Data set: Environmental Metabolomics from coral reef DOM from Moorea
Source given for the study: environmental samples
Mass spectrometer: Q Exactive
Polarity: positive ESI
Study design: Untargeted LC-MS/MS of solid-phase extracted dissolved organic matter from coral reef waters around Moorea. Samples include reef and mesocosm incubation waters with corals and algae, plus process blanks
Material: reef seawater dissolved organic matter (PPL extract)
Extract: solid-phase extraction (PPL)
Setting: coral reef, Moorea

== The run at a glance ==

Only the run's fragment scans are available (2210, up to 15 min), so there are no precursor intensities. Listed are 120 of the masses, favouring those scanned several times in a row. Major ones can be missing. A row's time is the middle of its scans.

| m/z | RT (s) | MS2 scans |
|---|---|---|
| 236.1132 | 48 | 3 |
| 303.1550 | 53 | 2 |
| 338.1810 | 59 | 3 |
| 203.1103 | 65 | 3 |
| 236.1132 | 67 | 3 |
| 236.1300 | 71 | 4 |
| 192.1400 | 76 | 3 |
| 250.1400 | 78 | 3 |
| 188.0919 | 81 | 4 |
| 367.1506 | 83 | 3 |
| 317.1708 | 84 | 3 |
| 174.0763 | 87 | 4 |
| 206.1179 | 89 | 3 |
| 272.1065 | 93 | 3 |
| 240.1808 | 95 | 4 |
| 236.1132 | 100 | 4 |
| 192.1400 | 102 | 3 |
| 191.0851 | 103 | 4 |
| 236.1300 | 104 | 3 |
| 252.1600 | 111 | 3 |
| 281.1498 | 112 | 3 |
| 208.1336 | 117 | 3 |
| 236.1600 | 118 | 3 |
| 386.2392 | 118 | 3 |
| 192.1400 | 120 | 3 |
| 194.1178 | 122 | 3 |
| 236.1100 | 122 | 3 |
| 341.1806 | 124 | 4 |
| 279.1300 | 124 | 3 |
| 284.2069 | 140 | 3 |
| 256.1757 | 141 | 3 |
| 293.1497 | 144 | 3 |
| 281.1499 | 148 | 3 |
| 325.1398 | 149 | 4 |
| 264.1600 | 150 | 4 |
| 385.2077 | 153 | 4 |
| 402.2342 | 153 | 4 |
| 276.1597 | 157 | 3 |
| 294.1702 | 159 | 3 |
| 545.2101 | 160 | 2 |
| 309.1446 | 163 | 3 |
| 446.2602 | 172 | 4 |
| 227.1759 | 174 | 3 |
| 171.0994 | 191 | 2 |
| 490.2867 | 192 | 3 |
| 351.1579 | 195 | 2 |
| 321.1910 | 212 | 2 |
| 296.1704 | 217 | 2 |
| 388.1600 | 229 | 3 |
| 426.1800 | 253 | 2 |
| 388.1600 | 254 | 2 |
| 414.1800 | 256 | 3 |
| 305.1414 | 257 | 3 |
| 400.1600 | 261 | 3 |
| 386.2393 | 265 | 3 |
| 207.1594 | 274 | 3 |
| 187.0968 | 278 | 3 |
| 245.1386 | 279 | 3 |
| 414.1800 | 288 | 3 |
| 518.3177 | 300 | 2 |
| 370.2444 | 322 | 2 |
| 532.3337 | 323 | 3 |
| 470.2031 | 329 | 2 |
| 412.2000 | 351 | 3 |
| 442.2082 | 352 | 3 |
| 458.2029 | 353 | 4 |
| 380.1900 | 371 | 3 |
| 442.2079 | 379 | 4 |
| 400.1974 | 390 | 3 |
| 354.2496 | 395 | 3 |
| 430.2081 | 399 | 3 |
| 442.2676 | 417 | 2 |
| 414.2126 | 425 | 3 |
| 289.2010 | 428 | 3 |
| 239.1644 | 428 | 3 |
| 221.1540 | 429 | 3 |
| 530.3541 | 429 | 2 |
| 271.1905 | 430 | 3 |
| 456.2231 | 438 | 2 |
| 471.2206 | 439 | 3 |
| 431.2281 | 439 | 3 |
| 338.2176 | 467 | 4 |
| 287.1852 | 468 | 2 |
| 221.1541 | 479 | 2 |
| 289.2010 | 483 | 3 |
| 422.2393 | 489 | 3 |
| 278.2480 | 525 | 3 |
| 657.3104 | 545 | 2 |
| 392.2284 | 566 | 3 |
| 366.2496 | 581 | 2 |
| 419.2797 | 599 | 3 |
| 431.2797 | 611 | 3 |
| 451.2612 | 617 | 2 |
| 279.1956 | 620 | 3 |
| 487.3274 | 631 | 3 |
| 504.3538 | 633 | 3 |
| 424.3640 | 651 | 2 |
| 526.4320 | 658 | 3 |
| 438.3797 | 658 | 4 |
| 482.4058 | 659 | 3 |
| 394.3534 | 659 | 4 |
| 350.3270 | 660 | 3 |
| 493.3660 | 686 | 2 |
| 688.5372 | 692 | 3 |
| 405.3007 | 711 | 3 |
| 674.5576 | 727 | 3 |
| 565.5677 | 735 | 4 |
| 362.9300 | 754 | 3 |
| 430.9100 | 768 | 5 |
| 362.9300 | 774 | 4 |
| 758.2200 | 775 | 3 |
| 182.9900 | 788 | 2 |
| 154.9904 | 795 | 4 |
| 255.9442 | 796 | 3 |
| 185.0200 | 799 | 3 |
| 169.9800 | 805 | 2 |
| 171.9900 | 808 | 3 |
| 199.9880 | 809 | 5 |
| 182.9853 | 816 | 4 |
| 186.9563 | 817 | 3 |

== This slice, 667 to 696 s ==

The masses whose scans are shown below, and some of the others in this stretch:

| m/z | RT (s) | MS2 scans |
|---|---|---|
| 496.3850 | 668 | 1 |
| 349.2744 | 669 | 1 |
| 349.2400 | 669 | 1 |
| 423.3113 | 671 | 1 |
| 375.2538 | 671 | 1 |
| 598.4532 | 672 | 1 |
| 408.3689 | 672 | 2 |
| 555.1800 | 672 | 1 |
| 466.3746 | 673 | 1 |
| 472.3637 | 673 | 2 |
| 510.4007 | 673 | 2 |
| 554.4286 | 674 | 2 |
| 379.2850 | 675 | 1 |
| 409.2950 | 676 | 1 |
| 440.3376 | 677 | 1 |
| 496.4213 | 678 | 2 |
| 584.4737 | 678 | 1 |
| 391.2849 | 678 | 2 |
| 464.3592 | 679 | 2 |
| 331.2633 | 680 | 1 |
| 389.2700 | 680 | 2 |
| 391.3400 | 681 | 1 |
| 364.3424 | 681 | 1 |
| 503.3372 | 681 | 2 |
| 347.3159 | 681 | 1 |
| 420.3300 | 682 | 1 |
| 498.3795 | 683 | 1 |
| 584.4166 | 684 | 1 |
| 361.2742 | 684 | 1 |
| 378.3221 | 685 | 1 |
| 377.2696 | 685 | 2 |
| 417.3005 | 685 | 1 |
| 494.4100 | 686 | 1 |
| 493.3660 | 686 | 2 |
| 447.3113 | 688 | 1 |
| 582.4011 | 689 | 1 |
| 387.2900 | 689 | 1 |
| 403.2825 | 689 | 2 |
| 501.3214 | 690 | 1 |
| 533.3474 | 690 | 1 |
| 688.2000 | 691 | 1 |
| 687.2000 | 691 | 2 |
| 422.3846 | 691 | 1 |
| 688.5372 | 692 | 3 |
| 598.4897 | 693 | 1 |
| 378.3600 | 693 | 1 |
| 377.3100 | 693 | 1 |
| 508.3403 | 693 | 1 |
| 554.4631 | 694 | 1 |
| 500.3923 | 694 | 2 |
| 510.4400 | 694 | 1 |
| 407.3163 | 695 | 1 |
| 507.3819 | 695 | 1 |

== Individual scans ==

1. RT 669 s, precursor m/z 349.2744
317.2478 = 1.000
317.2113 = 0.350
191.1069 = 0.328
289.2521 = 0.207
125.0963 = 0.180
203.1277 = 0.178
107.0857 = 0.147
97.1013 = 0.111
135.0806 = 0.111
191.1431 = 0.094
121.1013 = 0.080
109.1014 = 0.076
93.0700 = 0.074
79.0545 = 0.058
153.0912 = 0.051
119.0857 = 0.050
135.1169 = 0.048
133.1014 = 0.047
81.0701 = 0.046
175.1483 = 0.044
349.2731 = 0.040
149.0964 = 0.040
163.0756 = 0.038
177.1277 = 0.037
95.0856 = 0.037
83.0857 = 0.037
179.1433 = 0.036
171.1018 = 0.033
Ion formula C22H37O3+; adduct and structure open.
Fragment ions:
  79.0545 C6H7+
  81.0701 C6H9+
  93.0700 C7H9+
  97.1013 C7H13+
  107.0857 C8H11+
  109.1014 C8H13+
  119.0857 C9H11+
  121.1013 C9H13+
  125.0963 C8H13O+
  133.1014 C10H13+
  135.0806 C9H11O+
  135.1169 C10H15+
  153.0912 C9H13O2+
  175.1483 C13H19+
  191.1069 C12H15O2+
  191.1431 C13H19O+
  289.2521 C20H33O+ (loss of C2H4O2)
  317.2478 C21H33O2+ (loss of CH4O)
  349.2731 precursor

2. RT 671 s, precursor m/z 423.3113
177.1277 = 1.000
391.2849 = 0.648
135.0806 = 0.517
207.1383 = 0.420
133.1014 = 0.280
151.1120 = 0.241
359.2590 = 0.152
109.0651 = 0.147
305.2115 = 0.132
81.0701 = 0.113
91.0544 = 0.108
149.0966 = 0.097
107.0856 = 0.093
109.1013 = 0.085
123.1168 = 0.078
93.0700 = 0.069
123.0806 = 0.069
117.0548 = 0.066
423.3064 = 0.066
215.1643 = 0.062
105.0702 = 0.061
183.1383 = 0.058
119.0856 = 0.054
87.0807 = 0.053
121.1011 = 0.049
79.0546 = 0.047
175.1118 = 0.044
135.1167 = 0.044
Ion formula C25H43O5+; adduct and structure open.
Fragment ions:
  79.0546 C6H7+
  81.0701 C6H9+
  87.0807 C5H11O+
  91.0544 C7H7+
  93.0700 C7H9+
  105.0702 C8H9+
  107.0856 C8H11+
  109.0651 C7H9O+
  109.1013 C8H13+
  117.0548 C5H9O3+
  119.0856 C9H11+
  121.1011 C9H13+
  123.0806 C8H11O+
  123.1168 C9H15+
  133.1014 C10H13+
  135.0806 C9H11O+
  135.1167 C10H15+
  149.0966 C10H13O+
  151.1120 C10H15O+
  175.1118 C12H15O+
  177.1277 C12H17O+
  183.1383 C11H19O2+
  207.1383 C13H19O2+
  215.1643 C12H23O3+
  305.2115 C19H29O3+
  359.2590 C23H35O3+
  391.2849 C24H39O4+ (loss of CH4O)
  423.3064 precursor

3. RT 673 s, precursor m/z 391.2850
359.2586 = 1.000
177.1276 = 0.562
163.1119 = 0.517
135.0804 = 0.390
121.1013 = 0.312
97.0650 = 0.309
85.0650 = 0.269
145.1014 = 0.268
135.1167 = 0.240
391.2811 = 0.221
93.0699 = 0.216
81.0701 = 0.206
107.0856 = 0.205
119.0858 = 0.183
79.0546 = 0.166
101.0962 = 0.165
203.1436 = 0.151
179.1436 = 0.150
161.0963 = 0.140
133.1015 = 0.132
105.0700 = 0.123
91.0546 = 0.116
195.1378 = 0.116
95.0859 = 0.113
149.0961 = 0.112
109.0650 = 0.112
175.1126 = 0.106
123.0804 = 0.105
Ion formula C24H39O4+; adduct and structure open.
Fragment ions:
  79.0546 C6H7+
  81.0701 C6H9+
  85.0650 C5H9O+
  91.0546 C7H7+
  93.0699 C7H9+
  95.0859 C7H11+
  97.0650 C6H9O+
  101.0962 C6H13O+
  105.0700 C8H9+
  107.0856 C8H11+
  109.0650 C7H9O+
  119.0858 C9H11+
  121.1013 C9H13+
  123.0804 C8H11O+
  133.1015 C10H13+
  135.0804 C9H11O+
  135.1167 C10H15+
  145.1014 C11H13+
  149.0961 C10H13O+
  161.0963 C11H13O+
  163.1119 C11H15O+
  175.1126 C12H15O+
  177.1276 C12H17O+
  179.1436 C12H19O+
  195.1378 C12H19O2+
  203.1436 C14H19O+
  359.2586 C23H35O3+ (loss of CH4O)
  391.2811 precursor

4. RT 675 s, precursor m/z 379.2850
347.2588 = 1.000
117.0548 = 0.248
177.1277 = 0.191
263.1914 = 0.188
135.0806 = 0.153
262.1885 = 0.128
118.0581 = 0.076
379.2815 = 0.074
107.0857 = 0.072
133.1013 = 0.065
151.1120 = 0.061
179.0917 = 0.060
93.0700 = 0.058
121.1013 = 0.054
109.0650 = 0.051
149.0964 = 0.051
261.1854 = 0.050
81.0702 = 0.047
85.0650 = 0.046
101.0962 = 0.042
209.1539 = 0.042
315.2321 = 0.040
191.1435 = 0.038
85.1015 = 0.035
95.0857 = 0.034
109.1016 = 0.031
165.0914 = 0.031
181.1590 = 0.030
C23H39O4+; most likely C23H38O4 as [M+H]+. No structure assigned.
Fragment ions:
  81.0702 C6H9+
  85.0650 C5H9O+
  93.0700 C7H9+
  101.0962 C6H13O+
  107.0857 C8H11+
  109.0650 C7H9O+
  117.0548 C5H9O3+
  121.1013 C9H13+
  133.1013 C10H13+
  135.0806 C9H11O+
  149.0964 C10H13O+
  151.1120 C10H15O+
  177.1277 C12H17O+
  209.1539 C13H21O2+
  261.1854 C17H25O2+
  315.2321 C21H31O2+
  347.2588 C22H35O3+ (loss of CH4O)
  379.2815 precursor

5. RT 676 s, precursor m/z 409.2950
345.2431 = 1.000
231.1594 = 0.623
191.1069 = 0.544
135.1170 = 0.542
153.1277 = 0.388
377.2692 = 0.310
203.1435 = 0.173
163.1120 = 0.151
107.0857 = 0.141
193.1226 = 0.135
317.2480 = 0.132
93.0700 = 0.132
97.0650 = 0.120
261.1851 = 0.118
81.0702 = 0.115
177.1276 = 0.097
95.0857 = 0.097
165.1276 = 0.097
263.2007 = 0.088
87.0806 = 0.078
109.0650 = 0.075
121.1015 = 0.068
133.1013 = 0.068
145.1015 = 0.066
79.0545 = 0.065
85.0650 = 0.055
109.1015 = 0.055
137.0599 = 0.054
C24H41O5+; most likely C24H40O5 as [M+H]+. No structure assigned.
Fragment ions:
  79.0545 C6H7+
  81.0702 C6H9+
  85.0650 C5H9O+
  87.0806 C5H11O+
  93.0700 C7H9+
  95.0857 C7H11+
  97.0650 C6H9O+
  107.0857 C8H11+
  109.0650 C7H9O+
  109.1015 C8H13+
  121.1015 C9H13+
  133.1013 C10H13+
  135.1170 C10H15+
  137.0599 C8H9O2+
  145.1015 C11H13+
  153.1277 C10H17O+
  163.1120 C11H15O+
  165.1276 C11H17O+
  177.1276 C12H17O+
  191.1069 C12H15O2+
  193.1226 C12H17O2+
  203.1435 C14H19O+
  231.1594 C12H23O4+
  261.1851 C17H25O2+
  263.2007 C17H27O2+
  317.2480 C21H33O2+ (loss of C3H8O3)
  345.2431 C22H33O3+
  377.2692 C23H37O4+ (loss of CH4O)

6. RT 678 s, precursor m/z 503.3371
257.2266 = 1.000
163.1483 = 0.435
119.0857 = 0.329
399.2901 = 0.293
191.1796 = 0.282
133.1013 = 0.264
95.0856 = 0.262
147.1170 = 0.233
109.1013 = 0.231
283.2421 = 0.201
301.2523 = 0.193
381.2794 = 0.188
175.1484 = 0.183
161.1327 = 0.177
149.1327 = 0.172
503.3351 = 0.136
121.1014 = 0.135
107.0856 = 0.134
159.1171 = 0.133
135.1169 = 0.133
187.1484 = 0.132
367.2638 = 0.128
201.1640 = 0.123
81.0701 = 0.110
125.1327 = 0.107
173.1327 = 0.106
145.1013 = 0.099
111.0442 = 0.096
Ion formula C30H47O6+; adduct and structure open. Class: Prenol lipids.
Fragment ions:
  81.0701 C6H9+
  95.0856 C7H11+
  107.0856 C8H11+
  109.1013 C8H13+
  111.0442 C6H7O2+
  119.0857 C9H11+
  121.1014 C9H13+
  125.1327 C9H17+
  133.1013 C10H13+
  135.1169 C10H15+
  145.1013 C11H13+
  147.1170 C11H15+
  149.1327 C11H17+
  159.1171 C12H15+
  161.1327 C12H17+
  163.1483 C12H19+
  173.1327 C13H17+
  175.1484 C13H19+
  187.1484 C14H19+
  191.1796 C14H23+
  201.1640 C15H21+
  257.2266 C19H29+
  283.2421 C21H31+
  301.2523 C21H33O+
  367.2638 C25H35O2+
  381.2794 C26H37O2+
  399.2901 C26H39O3+
  503.3351 precursor

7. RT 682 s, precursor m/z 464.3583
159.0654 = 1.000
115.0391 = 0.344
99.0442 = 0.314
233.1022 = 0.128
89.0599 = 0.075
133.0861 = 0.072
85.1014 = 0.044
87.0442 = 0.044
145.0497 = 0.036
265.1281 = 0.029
C24H50NO7+; most likely C24H46O7 as [M+NH4]+. No structure assigned.
Fragment ions:
  85.1014 C6H13+
  87.0442 C4H7O2+
  99.0442 C5H7O2+
  115.0391 C5H7O3+
  159.0654 C7H11O4+
  233.1022 C10H17O6+

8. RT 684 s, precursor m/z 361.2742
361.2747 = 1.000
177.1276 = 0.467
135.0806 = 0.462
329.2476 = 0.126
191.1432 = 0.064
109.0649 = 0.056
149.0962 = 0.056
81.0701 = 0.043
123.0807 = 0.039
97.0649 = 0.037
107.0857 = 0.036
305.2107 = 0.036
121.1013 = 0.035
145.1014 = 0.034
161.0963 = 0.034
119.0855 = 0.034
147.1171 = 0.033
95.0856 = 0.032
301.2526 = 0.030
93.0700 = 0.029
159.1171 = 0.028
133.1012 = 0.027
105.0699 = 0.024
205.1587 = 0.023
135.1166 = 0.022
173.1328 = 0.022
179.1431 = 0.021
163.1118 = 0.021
Ion formula C23H37O3+; adduct and structure open. Class: Fatty Acyls.
Fragment ions:
  81.0701 C6H9+
  93.0700 C7H9+
  95.0856 C7H11+
  97.0649 C6H9O+
  105.0699 C8H9+
  107.0857 C8H11+
  109.0649 C7H9O+
  119.0855 C9H11+
  121.1013 C9H13+
  123.0807 C8H11O+
  133.1012 C10H13+
  135.0806 C9H11O+
  135.1166 C10H15+
  145.1014 C11H13+
  147.1171 C11H15+
  149.0962 C10H13O+
  159.1171 C12H15+
  161.0963 C11H13O+
  163.1118 C11H15O+
  173.1328 C13H17+
  177.1276 C12H17O+
  179.1431 C12H19O+
  191.1432 C13H19O+
  205.1587 C14H21O+
  301.2526 C21H33O+ (loss of C2H4O2)
  305.2107 C19H29O3+ (loss of C4H8)
  329.2476 C22H33O2+ (loss of CH4O)
  361.2747 precursor

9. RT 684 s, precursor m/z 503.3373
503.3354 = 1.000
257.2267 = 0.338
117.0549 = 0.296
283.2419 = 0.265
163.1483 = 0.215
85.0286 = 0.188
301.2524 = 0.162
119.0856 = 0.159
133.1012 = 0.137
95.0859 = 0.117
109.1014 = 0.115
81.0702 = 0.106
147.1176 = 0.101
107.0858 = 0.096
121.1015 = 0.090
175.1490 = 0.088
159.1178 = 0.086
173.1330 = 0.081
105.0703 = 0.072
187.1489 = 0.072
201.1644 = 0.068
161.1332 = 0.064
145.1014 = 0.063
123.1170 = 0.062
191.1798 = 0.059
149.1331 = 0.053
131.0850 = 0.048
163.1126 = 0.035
Ion formula C30H47O6+; adduct and structure open. Class: Prenol lipids.
Fragment ions:
  81.0702 C6H9+
  85.0286 C4H5O2+
  95.0859 C7H11+
  105.0703 C8H9+
  107.0858 C8H11+
  109.1014 C8H13+
  117.0549 C5H9O3+
  119.0856 C9H11+
  121.1015 C9H13+
  123.1170 C9H15+
  131.0850 C10H11+
  133.1012 C10H13+
  145.1014 C11H13+
  147.1176 C11H15+
  149.1331 C11H17+
  159.1178 C12H15+
  161.1332 C12H17+
  163.1126 C11H15O+
  163.1483 C12H19+
  173.1330 C13H17+
  175.1490 C13H19+
  187.1489 C14H19+
  191.1798 C14H23+
  201.1644 C15H21+
  257.2267 C19H29+
  283.2419 C21H31+
  301.2524 C21H33O+
  503.3354 precursor

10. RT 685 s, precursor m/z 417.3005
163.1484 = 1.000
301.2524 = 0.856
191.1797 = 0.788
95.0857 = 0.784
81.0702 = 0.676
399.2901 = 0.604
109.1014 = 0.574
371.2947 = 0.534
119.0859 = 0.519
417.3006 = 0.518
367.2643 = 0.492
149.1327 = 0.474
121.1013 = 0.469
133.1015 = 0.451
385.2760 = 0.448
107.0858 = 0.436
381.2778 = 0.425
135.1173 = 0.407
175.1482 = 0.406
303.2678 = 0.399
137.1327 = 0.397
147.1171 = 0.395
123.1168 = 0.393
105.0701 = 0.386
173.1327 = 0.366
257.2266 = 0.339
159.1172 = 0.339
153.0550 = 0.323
Ion formula C26H41O4+; adduct and structure open.
Fragment ions:
  81.0702 C6H9+
  95.0857 C7H11+
  105.0701 C8H9+
  107.0858 C8H11+
  109.1014 C8H13+
  119.0859 C9H11+
  121.1013 C9H13+
  123.1168 C9H15+
  133.1015 C10H13+
  135.1173 C10H15+
  137.1327 C10H17+
  147.1171 C11H15+
  149.1327 C11H17+
  153.0550 C8H9O3+
  159.1172 C12H15+
  163.1484 C12H19+
  173.1327 C13H17+
  175.1482 C13H19+
  191.1797 C14H23+
  257.2266 C19H29+
  301.2524 C21H33O+
  303.2678 C21H35O+
  367.2643 C25H35O2+
  371.2947 C25H39O2+ (loss of CH2O2)
  399.2901 C26H39O3+ (loss of H2O)
  417.3006 precursor

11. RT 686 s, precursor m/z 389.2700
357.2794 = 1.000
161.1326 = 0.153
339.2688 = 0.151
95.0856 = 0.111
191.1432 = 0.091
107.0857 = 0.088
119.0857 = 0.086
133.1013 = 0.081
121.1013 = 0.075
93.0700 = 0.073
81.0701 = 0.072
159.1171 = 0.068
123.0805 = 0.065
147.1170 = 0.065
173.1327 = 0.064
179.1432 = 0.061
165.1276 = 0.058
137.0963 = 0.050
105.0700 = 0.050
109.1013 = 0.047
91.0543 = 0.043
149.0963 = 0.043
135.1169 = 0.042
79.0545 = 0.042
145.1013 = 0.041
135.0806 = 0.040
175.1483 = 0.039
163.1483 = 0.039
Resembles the [M+H-H2O]+ spectrum of ChenoDeoxyCholic acid (CC(CCC(=O)O)C1CCC2C3C(O)CC4CC(O)CCC4(C)C3CCC12C, m/z 375.2894); the precursor differs by +O -H2. Ion formula C24H37O4+. The formula is firmer than the structure.
Fragment ions:
  79.0545 C6H7+
  81.0701 C6H9+
  91.0543 C7H7+
  93.0700 C7H9+
  95.0856 C7H11+
  105.0700 C8H9+
  107.0857 C8H11+
  109.1013 C8H13+
  119.0857 C9H11+
  121.1013 C9H13+
  123.0805 C8H11O+
  133.1013 C10H13+
  135.0806 C9H11O+
  135.1169 C10H15+
  137.0963 C9H13O+
  145.1013 C11H13+
  147.1170 C11H15+
  149.0963 C10H13O+
  159.1171 C12H15+
  161.1326 C12H17+
  163.1483 C12H19+
  173.1327 C13H17+
  175.1483 C13H19+

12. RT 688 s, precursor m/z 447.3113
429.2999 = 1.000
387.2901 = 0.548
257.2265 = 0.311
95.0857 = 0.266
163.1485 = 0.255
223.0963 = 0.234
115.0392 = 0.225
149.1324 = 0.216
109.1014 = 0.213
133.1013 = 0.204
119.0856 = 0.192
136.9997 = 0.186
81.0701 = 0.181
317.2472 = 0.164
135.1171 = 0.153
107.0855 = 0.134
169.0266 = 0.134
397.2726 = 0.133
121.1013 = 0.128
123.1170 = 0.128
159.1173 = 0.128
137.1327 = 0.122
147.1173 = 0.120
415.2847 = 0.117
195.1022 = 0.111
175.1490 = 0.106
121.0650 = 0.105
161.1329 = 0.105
Ion formula C27H43O5+; adduct and structure open.
Fragment ions:
  81.0701 C6H9+
  95.0857 C7H11+
  107.0855 C8H11+
  109.1014 C8H13+
  115.0392 C5H7O3+
  119.0856 C9H11+
  121.0650 C8H9O+
  121.1013 C9H13+
  123.1170 C9H15+
  133.1013 C10H13+
  135.1171 C10H15+
  137.1327 C10H17+
  147.1173 C11H15+
  149.1324 C11H17+
  159.1173 C12H15+
  161.1329 C12H17+
  163.1485 C12H19+
  175.1490 C13H19+
  195.1022 C11H15O3+
  223.0963 C12H15O4+
  257.2265 C19H29+
  317.2472 C21H33O2+
  387.2901 C25H39O3+ (loss of C2H4O2)
  415.2847 C26H39O4+ (loss of CH4O)
  429.2999 C27H41O4+ (loss of H2O)

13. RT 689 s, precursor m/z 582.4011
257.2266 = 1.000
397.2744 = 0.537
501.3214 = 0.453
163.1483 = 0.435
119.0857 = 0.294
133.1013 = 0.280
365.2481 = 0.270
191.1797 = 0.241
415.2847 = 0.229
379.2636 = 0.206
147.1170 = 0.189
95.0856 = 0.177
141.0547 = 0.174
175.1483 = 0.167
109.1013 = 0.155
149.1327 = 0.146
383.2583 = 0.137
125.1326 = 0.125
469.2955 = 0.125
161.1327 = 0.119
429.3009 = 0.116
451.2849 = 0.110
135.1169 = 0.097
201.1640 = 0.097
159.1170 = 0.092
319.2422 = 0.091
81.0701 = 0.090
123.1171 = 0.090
Ion formula probably C32H56NO8+.
Fragment ions:
  81.0701 C6H9+
  95.0856 C7H11+
  109.1013 C8H13+
  119.0857 C9H11+
  123.1171 C9H15+
  125.1326 C9H17+
  133.1013 C10H13+
  135.1169 C10H15+
  141.0547 C7H9O3+
  147.1170 C11H15+
  149.1327 C11H17+
  159.1170 C12H15+
  161.1327 C12H17+
  163.1483 C12H19+
  175.1483 C13H19+
  191.1797 C14H23+
  201.1640 C15H21+
  257.2266 C19H29+
  319.2422 C24H31+
  451.2849 C29H39O4+
  469.2955 C29H41O5+
  501.3214 C30H45O6+

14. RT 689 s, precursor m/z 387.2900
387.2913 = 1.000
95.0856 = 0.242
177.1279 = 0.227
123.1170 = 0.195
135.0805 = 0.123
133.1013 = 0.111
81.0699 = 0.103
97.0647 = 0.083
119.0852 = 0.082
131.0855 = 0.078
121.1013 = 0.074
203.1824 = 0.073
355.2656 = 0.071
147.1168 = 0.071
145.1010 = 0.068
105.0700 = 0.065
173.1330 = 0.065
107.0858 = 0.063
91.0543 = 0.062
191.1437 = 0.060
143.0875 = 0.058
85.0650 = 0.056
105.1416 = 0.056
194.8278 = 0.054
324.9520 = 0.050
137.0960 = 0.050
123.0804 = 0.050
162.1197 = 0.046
Ion formula C25H39O3+; adduct and structure open.
Fragment ions:
  81.0699 C6H9+
  85.0650 C5H9O+
  91.0543 C7H7+
  95.0856 C7H11+
  97.0647 C6H9O+
  105.0700 C8H9+
  107.0858 C8H11+
  119.0852 C9H11+
  121.1013 C9H13+
  123.0804 C8H11O+
  123.1170 C9H15+
  131.0855 C10H11+
  133.1013 C10H13+
  135.0805 C9H11O+
  137.0960 C9H13O+
  145.1010 C11H13+
  147.1168 C11H15+
  173.1330 C13H17+
  177.1279 C12H17O+
  191.1437 C13H19O+
  387.2913 precursor
Ranked candidates for C25H38O3 [M+H]+:
  0.06 COC(=O)CCC(C)C1CCC2C3CCC4=CC(=O)CCC4(C)C3CCC12C
  0.04 COC(=O)CCC(C)C1CCC2C3C(=O)CC4CC=CCC4(C)C3CCC12C
  0.04 COC(=O)CCC(C)C1CCC2C3=CC(=O)C4CCCCC4(C)C3CCC21C (in silico)
  0.04 CC=C1C(=O)C2C3CCC(CCC(=O)OC)C3(C)CCC2C2(C)CCCCC12
  0.82 not listed

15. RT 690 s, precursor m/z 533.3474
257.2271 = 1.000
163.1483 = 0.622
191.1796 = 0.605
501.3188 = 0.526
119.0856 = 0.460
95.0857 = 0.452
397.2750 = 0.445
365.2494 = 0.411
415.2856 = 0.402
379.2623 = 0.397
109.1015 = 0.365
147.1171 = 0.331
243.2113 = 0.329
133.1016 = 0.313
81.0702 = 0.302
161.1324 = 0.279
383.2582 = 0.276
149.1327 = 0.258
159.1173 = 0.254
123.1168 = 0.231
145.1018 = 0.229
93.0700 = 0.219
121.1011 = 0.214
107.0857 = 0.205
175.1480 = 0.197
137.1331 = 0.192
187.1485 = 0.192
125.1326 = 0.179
C31H49O7+; most likely C31H48O7 as [M+H]+. No structure assigned.
Fragment ions:
  81.0702 C6H9+
  93.0700 C7H9+
  95.0857 C7H11+
  107.0857 C8H11+
  109.1015 C8H13+
  119.0856 C9H11+
  121.1011 C9H13+
  123.1168 C9H15+
  125.1326 C9H17+
  133.1016 C10H13+
  137.1331 C10H17+
  145.1018 C11H13+
  147.1171 C11H15+
  149.1327 C11H17+
  159.1173 C12H15+
  161.1324 C12H17+
  163.1483 C12H19+
  175.1480 C13H19+
  187.1485 C14H19+
  191.1796 C14H23+
  243.2113 C18H27+
  257.2271 C19H29+
  383.2582 C25H35O3+
  397.2750 C26H37O3+
  415.2856 C26H39O4+

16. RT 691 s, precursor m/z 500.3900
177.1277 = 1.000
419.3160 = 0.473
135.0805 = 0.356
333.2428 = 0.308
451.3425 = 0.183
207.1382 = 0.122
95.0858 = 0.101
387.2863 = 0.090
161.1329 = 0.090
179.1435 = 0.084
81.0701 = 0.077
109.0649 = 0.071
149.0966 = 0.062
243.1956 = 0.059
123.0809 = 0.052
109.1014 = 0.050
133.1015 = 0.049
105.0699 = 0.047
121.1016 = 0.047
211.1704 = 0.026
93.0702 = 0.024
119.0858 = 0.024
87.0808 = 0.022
By mass alone: 161.1329 C12H17+, 149.0966 C10H13O+, 135.0805 C9H11O+, 123.0809 C8H11O+, 109.0649 C7H9O+, 95.0858 C7H11+, 81.0701 C6H9+.

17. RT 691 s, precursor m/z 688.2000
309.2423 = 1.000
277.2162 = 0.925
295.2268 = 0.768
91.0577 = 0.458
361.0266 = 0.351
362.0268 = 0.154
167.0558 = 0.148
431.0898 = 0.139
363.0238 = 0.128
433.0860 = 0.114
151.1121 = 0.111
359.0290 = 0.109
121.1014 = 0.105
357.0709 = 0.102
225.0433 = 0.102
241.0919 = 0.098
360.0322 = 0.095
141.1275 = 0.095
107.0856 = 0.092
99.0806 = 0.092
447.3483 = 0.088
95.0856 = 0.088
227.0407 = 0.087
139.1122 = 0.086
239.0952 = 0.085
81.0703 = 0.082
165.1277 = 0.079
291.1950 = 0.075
Reads as siloxane background ion. This scan alone may not settle the call.

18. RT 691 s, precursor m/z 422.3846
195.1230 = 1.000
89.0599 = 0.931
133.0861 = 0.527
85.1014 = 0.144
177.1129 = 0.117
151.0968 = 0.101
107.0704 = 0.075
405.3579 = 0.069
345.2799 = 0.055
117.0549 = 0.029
[M+NH4]+ of C23H48O5; a weak lead is 2-[2-[2-(2-pentadecoxyethoxy)ethoxy]ethoxy]ethanol, CCCCCCCCCCCCCCCOCCOCCOCCOCCO or something close to it. Class: Organooxygen compounds.
Fragment ions:
  85.1014 C6H13+
  107.0704 C4H11O3+
  151.0968 C6H15O4+
  195.1230 C8H19O5+
  405.3579 C23H49O5+ (loss of NH3)

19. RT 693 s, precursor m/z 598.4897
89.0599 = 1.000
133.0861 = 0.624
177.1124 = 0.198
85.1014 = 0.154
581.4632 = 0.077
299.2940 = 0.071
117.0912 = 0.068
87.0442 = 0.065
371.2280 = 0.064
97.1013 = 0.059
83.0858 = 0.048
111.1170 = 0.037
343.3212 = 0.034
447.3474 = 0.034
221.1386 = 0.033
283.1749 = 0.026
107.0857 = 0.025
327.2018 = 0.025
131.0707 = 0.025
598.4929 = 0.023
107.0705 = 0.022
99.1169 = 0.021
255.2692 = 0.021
[M+NH4]+ of C31H64O9; a weak lead is CCCCCCCCCCCCCCCOCCOCCOCCOCCOCCOCCOCCOCCO or something close to it. Class: Organooxygen compounds.
Fragment ions:
  83.0858 C6H11+
  85.1014 C6H13+
  87.0442 C4H7O2+
  97.1013 C7H13+
  117.0912 C6H13O2+
  299.2940 C19H39O2+
  371.2280 C16H35O9+
  581.4632 C31H65O9+ (loss of NH3)
  598.4929 precursor

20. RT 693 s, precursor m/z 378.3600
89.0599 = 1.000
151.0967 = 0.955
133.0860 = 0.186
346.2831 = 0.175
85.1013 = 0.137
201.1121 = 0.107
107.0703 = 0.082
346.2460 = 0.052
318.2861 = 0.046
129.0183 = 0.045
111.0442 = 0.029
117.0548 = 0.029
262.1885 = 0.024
[M+NH4]+ of C21H44O4; a weak lead is 2-[2-(2-pentadecoxyethoxy)ethoxy]ethanol, CCCCCCCCCCCCCCCOCCOCCOCCO or something close to it. Class: Organooxygen compounds.
Fragment ions:
  85.1013 C6H13+
  107.0703 C4H11O3+
  151.0967 C6H15O4+

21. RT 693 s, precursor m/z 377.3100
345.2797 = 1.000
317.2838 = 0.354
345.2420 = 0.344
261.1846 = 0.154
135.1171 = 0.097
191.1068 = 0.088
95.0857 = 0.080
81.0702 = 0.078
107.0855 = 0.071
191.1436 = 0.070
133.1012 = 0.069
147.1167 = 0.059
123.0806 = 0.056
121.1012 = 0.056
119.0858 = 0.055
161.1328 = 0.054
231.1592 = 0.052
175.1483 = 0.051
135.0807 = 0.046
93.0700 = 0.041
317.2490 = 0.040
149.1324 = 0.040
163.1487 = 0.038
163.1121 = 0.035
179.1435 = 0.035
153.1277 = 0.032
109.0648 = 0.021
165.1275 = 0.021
By mass alone: 161.1328 C12H17+, 147.1167 C11H15+, 135.1171 C10H15+, 133.1012 C10H13+, 123.0806 C8H11O+, 121.1012 C9H13+, 119.0858 C9H11+, 107.0855 C8H11+, 95.0857 C7H11+, 81.0702 C6H9+.

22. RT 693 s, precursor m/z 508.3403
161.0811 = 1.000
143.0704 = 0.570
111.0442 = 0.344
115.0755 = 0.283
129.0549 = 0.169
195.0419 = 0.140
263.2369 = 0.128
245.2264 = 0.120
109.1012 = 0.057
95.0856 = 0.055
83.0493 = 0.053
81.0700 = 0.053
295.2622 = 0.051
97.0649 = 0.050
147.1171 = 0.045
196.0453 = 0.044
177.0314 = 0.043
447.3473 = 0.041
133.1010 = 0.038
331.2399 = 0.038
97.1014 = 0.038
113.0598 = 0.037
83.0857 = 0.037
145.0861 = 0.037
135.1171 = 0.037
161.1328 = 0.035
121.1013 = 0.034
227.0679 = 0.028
Tentative formulas, best first: C25H51NO7P+, score 0.58. The first would be C25H50NO7P as [M+H]+. Assuming C25H51NO7P+: peaks explained: 263.2369 C18H31O+, 245.2264 C18H29+, 195.0419 C6H12O5P+, 177.0314 C6H10O4P+, 161.0811 C7H13O4+, 147.1171 C11H15+, 143.0704 C7H11O3+, 129.0549 C6H9O3+, 115.0755 C6H11O2+, 111.0442 C6H7O2+, 109.1012 C8H13+, 97.0649 C6H9O+, 95.0856 C7H11+, 83.0493 C5H7O+, 81.0700 C6H9+.

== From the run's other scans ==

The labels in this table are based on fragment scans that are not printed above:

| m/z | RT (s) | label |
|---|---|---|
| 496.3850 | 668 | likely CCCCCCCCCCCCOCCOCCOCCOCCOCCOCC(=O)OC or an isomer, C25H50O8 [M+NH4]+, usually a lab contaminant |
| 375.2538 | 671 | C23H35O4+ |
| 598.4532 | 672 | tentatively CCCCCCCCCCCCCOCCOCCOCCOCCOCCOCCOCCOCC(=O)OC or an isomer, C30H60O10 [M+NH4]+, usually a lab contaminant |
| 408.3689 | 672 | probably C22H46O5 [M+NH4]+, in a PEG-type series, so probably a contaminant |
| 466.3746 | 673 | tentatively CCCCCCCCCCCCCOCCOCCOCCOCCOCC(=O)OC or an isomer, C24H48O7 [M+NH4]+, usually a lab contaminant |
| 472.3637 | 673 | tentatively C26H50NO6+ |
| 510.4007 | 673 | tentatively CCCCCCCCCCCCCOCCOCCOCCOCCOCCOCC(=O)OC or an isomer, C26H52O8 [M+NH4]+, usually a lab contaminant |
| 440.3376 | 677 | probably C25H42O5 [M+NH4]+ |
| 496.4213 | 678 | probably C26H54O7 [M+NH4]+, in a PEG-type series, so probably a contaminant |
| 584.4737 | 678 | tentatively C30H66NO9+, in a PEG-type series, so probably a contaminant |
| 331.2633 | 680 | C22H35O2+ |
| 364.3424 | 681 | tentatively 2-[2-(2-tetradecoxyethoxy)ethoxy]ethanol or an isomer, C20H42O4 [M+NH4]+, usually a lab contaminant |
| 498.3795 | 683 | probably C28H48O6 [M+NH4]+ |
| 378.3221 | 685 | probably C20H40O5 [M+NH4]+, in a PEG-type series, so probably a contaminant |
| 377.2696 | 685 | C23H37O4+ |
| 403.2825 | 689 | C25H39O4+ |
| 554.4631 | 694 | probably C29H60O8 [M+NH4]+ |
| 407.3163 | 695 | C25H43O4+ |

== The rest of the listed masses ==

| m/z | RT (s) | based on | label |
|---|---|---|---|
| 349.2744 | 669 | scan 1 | C22H37O3+ |
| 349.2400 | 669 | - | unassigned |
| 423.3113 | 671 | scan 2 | C25H43O5+ |
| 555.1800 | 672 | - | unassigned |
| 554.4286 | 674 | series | likely a PEG-type polymer or detergent, in a series 44.026 Da apart in neutral mass |
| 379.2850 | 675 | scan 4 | probably C23H38O4 [M+H]+ |
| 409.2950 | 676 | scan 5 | probably C24H40O5 [M+H]+ |
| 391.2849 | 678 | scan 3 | C24H39O4+ |
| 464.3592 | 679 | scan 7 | probably C24H46O7 [M+NH4]+ |
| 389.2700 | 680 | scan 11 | C24H37O4+ |
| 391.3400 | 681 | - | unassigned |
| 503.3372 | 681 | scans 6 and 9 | C30H47O6+ |
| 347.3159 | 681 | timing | probably [M+H]+ of the molecule that gives 364.3424 (tentatively 2-[2-(2-tetradecoxyethoxy)ethoxy]ethanol or an isomer), usually a lab contaminant |
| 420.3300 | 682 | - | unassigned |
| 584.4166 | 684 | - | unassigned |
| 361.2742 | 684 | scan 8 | C23H37O3+ |
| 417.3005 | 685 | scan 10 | C26H41O4+ |
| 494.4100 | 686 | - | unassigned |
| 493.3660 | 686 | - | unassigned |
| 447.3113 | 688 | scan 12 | C27H43O5+ |
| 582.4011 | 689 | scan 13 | tentatively C32H56NO8+ |
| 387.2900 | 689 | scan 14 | C25H39O3+ |
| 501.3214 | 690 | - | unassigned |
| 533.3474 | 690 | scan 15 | probably C31H48O7 [M+H]+ |
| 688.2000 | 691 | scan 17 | probably a siloxane background ion |
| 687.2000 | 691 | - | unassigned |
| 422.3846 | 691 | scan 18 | tentatively 2-[2-[2-(2-pentadecoxyethoxy)ethoxy]ethoxy]ethanol or an isomer, C23H48O5 [M+NH4]+, usually a lab contaminant |
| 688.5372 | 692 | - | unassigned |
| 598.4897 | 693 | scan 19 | tentatively CCCCCCCCCCCCCCCOCCOCCOCCOCCOCCOCCOCCOCCO or an isomer, C31H64O9 [M+NH4]+, usually a lab contaminant |
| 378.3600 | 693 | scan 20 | tentatively 2-[2-(2-pentadecoxyethoxy)ethoxy]ethanol or an isomer, C21H44O4 [M+NH4]+, usually a lab contaminant |
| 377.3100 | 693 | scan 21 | unassigned |
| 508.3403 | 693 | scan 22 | unassigned |
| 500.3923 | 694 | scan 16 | unassigned |
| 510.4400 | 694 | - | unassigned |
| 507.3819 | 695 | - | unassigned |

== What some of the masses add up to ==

- At 681 s, 2 masses probably come from one molecule, tentatively 2-[2-(2-tetradecoxyethoxy)ethoxy]ethanol or an isomer (C20H42O4), usually a lab contaminant: 364.3424 [M+NH4]+ and 347.3159 [M+H]+.